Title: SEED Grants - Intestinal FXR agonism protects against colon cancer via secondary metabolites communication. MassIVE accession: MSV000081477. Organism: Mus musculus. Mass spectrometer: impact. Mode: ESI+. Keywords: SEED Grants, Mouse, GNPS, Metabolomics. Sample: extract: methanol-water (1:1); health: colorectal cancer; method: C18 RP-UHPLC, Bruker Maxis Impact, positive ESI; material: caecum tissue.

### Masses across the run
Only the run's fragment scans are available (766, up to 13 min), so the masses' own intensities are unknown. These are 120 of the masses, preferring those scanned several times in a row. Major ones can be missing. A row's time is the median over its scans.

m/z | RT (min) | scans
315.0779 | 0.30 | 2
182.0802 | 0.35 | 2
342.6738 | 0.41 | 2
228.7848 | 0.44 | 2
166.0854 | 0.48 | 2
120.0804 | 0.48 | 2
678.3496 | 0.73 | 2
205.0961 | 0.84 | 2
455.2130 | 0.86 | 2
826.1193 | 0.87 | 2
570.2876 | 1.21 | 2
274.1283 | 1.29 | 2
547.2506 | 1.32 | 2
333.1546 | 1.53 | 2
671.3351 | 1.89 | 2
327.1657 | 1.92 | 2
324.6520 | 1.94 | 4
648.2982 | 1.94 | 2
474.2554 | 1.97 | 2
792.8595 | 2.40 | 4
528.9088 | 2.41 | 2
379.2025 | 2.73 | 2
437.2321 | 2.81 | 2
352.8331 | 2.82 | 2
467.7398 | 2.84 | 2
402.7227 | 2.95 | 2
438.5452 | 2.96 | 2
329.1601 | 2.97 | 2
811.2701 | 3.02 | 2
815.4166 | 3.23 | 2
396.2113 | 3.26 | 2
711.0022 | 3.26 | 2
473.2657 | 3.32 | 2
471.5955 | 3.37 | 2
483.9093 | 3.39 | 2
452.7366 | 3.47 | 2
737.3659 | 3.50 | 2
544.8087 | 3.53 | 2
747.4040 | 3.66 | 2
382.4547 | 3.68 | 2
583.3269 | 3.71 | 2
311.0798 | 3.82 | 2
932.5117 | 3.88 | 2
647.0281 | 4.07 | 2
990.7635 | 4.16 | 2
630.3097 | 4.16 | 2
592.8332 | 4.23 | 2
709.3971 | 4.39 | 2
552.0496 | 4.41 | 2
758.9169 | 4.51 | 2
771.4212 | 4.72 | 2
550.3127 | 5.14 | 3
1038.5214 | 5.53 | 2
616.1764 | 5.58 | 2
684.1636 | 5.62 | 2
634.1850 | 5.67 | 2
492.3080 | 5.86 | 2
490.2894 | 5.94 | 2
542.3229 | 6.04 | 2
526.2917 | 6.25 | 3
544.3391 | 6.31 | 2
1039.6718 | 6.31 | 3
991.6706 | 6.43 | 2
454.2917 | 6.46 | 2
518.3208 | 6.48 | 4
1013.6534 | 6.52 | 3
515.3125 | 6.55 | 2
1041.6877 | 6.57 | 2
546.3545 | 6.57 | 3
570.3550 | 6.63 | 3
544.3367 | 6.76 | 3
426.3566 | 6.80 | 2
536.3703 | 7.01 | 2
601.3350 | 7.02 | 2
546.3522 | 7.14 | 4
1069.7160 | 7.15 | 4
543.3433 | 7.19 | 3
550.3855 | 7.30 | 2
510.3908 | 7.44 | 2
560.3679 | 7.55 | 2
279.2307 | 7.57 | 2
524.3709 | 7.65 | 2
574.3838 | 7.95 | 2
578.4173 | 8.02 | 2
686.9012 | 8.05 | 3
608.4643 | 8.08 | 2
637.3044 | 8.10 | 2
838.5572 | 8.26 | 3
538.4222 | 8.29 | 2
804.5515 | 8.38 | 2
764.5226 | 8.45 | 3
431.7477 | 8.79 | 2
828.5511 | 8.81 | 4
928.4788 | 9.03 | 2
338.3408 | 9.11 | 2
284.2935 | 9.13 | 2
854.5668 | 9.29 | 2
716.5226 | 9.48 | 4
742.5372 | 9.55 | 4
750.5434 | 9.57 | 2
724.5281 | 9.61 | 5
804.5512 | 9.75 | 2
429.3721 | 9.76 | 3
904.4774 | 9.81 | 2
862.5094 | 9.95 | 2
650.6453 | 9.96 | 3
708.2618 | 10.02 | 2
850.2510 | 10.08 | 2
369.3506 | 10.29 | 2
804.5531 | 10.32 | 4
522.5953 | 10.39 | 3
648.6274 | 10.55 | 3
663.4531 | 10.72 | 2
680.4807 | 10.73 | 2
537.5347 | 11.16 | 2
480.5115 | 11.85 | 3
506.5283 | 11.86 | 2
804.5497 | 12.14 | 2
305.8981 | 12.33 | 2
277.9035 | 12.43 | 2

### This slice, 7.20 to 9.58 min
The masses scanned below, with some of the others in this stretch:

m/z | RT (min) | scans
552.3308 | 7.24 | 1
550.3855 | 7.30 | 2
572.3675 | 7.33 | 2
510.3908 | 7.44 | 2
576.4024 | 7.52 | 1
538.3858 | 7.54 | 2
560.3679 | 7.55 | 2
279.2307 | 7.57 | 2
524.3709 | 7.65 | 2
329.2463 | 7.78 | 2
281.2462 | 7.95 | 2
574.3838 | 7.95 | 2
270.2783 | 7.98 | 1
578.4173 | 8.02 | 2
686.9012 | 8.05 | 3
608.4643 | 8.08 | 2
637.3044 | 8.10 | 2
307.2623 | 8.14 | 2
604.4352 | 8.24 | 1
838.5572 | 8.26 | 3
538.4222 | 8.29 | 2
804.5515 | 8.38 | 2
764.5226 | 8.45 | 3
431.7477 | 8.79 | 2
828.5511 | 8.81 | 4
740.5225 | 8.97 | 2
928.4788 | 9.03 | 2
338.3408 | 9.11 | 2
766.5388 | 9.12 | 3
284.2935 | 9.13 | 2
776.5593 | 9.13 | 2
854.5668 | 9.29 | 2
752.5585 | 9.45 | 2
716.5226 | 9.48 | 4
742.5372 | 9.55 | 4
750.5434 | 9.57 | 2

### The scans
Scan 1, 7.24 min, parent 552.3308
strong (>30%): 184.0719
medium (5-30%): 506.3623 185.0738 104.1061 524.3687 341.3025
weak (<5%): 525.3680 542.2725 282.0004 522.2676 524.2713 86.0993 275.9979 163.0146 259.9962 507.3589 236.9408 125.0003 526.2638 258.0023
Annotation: Tentative composition C26H51NO9P+. A better scan would help confirm this.
Peak assignments:
341.3025 C21H41O3+
184.0719 C5H15NO4P+
104.1061 C5H14NO+

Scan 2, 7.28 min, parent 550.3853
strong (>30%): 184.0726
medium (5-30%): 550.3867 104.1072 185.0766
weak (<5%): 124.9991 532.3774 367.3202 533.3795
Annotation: lysophosphatidylcholine; LPC 20:1; C28H56NO7P; [M+H]+. Double-bond position and branching are not determined.
Peak assignments:
550.3867 C28H57NO7P+ precursor
532.3774 C28H55NO6P+ (H2O lost)
184.0726 C5H15NO4P+
124.9991 C2H6O4P+
104.1072 C5H14NO+

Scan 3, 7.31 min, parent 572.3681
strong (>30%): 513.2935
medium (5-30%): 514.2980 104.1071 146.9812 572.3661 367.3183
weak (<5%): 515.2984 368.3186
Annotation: Appears at about the same time as scan 2, and the two masses fit one molecule, C28H56NO7P, as [M+H]+ there and [M+Na]+ here. The ion is then C28H56NNaO7P+.
Peak assignments:
572.3661 C28H56NNaO7P+ precursor
513.2935 C25H47NaO7P+ (C3H9N lost)
146.9812 C2H5NaO4P+
104.1071 C5H14NO+

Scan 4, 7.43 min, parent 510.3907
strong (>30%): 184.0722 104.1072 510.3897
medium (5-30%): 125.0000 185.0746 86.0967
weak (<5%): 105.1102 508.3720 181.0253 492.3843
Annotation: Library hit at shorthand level: LPC O-18:0 | C26H56NO6P | [M+H]+. Branching and the place of the chain on the backbone are not determined. Class: ether lysophosphatidylcholine.
Peak assignments:
510.3897 C26H57NO6P+ precursor
184.0722 C5H15NO4P+
125.0000 C2H6O4P+
104.1072 C5H14NO+
86.0967 C5H12N+

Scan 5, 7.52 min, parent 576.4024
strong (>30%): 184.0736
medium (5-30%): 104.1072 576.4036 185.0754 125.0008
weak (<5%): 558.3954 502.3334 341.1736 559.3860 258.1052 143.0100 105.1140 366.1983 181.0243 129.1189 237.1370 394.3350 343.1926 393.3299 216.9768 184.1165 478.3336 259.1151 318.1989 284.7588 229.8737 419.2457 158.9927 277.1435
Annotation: Fragments are those of a lysophosphatidylcholine. Mass fits LPC 22:2, C30H58NO7P, as [M+H]+.
Peak assignments:
576.4036 C30H59NO7P+ precursor
184.0736 C5H15NO4P+
104.1072 C5H14NO+

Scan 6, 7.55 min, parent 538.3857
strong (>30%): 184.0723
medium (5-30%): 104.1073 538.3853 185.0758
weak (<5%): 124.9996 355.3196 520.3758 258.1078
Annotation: Lipid: LPC 19:0 (C27H56NO7P, [M+H]+).
Peak assignments:
538.3853 C27H57NO7P+ precursor
184.0723 C5H15NO4P+
124.9996 C2H6O4P+
104.1073 C5H14NO+

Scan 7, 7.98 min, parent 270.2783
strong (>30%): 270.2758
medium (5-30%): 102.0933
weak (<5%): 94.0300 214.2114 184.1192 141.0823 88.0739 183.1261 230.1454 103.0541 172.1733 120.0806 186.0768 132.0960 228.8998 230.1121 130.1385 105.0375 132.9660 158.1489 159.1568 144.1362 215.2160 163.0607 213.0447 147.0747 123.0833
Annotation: No formula scored well. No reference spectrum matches.

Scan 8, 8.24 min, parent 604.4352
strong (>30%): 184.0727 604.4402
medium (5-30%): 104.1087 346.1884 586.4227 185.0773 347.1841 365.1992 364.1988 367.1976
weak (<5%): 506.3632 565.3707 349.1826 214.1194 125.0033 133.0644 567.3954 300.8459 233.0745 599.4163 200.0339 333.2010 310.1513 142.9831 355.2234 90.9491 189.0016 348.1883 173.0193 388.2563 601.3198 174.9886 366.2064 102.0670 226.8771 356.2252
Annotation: Likely the lipid LPC 24:2 (C32H62NO7P, [M+H]+).
Peak assignments:
586.4227 C32H61NO6P+ (H2O lost)
184.0727 C5H15NO4P+

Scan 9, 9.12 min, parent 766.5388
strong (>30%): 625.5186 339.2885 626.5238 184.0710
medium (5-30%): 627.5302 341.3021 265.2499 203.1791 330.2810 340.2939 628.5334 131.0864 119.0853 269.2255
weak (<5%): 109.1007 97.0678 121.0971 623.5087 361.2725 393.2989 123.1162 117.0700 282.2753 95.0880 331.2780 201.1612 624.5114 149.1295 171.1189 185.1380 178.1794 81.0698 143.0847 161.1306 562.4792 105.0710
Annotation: Composition C43H77NO8P+; not identified further. Likely class: Glycerophospholipids.
Peak assignments:
627.5302 C41H71O4+
625.5186 C41H69O4+
393.2989 C24H41O4+
361.2725 C23H37O3+
341.3021 C21H41O3+
339.2885 C21H39O3+
269.2255 C20H29+
265.2499 C18H33O+
203.1791 C15H23+
119.0853 C9H11+
109.1007 C8H13+

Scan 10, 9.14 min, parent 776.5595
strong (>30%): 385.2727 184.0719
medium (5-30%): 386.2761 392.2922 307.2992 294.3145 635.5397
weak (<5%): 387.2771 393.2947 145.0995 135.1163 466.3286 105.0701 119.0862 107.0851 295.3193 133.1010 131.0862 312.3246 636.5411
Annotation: Composition C45H79NO7P+; not identified further. Likely class: Glycerophospholipids.
Peak assignments:
635.5397 C43H71O3+
307.2992 C21H39O+
294.3145 C20H40N+
184.0719 C5H15NO4P+

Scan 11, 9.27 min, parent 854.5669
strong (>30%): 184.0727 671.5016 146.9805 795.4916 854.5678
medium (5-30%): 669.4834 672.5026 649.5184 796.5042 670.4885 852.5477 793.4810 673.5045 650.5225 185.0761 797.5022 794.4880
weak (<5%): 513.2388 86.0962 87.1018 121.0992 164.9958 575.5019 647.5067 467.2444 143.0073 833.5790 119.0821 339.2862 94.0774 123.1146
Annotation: Composition C48H82NNaO8P+; not identified further. Likely class: Glycerophospholipids.
Peak assignments:
854.5678 C48H82NNaO8P+ precursor
797.5022 C45H75NaO8P+ (C3H7N lost)
796.5042 C45H74NaO8P+•
795.4916 C45H73NaO8P+ (C3H9N lost)
513.2388 C27H39NaO6P+
146.9805 C2H5NaO4P+
86.0962 C5H12N+

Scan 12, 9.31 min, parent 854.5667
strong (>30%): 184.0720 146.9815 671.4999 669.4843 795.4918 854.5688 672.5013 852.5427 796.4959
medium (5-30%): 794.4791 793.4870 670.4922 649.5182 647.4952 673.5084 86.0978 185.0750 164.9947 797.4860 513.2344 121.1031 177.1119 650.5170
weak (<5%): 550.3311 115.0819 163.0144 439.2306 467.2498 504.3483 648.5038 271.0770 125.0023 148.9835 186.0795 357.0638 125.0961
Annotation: C50H81NO8P+; most likely C50H80NO8P as [M+H]+. No structure assigned. Likely class: Glycerophospholipids.
Peak assignments:
854.5688 C50H81NO8P+ precursor
796.4959 C47H73O8P+•
795.4918 C47H72O8P+ (C3H9N lost)
550.3311 C30H49NO6P+
184.0720 C5H15NO4P+
164.9947 C4H6O5P+

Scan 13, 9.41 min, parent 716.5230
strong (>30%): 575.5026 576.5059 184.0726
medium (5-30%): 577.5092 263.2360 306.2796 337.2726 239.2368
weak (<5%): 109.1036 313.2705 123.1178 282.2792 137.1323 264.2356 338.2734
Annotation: Composition C39H75NO8P+; not identified further. Likely class: Glycerophospholipids.
Peak assignments:
575.5026 C37H67O4+
337.2726 C21H37O3+
313.2705 C19H37O3+
306.2796 C20H36NO+
263.2360 C18H31O+
239.2368 C16H31O+
184.0726 C5H15NO4P+

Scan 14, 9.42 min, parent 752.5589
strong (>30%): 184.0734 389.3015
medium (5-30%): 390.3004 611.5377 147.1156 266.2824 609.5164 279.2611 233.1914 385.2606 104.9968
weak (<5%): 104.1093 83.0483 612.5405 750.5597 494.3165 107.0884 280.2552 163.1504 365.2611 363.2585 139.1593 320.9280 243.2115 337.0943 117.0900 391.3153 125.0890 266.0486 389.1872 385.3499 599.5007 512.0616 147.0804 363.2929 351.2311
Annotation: Tentative composition C43H79NO7P+. Likely class: Glycerophospholipids.
Peak assignments:
611.5377 C41H71O3+
390.3004 C24H40NO3+
389.3015 C25H41O3+
266.2824 C18H36N+
184.0734 C5H15NO4P+
147.1156 C11H15+
83.0483 C5H7O+

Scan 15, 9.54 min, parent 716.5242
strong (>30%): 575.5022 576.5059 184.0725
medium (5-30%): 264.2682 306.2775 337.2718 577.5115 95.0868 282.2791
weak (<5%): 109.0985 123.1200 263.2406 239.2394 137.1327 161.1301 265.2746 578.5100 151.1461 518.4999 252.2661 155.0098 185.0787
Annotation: Composition C39H75NO8P+; not identified further. Likely class: Glycerophospholipids.
Peak assignments:
575.5022 C37H67O4+
337.2718 C21H37O3+
306.2775 C20H36NO+
282.2791 C18H36NO+
264.2682 C18H34N+
184.0725 C5H15NO4P+
137.1327 C10H17+

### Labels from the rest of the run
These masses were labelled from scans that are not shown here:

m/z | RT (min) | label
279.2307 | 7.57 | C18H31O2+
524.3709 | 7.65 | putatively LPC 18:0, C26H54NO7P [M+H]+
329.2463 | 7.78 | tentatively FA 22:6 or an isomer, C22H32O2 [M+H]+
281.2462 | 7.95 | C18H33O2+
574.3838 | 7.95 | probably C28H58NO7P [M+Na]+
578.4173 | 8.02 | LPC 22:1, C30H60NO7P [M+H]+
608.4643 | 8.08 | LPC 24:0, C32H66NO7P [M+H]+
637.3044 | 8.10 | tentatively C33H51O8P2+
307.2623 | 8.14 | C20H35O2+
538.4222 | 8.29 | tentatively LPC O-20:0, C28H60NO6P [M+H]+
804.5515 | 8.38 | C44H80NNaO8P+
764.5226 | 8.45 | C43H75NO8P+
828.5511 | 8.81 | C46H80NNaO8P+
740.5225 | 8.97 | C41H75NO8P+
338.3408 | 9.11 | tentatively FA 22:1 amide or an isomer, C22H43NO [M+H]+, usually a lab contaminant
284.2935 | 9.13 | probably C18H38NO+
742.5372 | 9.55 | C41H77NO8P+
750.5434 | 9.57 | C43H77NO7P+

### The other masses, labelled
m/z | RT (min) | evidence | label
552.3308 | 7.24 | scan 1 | tentatively C26H51NO9P+
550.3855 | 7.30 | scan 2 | LPC 20:1, C28H56NO7P [M+H]+
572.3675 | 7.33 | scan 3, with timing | probably [M+Na]+ of the molecule that gives 550.3855 (LPC 20:1)
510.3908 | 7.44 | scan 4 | putatively LPC O-18:0, C26H56NO6P [M+H]+
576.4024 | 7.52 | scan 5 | LPC 22:2, C30H58NO7P [M+H]+
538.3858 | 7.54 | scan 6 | LPC 19:0, C27H56NO7P [M+H]+
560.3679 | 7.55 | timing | probably [M+Na]+ of the molecule that gives 538.3858 (LPC 19:0)
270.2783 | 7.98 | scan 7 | unlabelled
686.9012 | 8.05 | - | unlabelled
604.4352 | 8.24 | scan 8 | likely LPC 24:2, C32H62NO7P [M+H]+
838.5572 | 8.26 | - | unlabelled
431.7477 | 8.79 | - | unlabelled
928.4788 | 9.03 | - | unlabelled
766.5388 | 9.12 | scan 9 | C43H77NO8P+
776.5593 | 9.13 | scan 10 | C45H79NO7P+
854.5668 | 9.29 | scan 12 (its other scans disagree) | probably C50H80NO8P [M+H]+
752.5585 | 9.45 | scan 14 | tentatively C43H79NO7P+
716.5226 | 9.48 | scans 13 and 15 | C39H75NO8P+

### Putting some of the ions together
- At 7.30 min, 2 masses probably come from one molecule, LPC 20:1 (C28H56NO7P): 550.3855 [M+H]+ and 572.3675 [M+Na]+.
- At 7.54 min, 2 masses probably come from one molecule, LPC 19:0 (C27H56NO7P): 538.3858 [M+H]+ and 560.3679 [M+Na]+.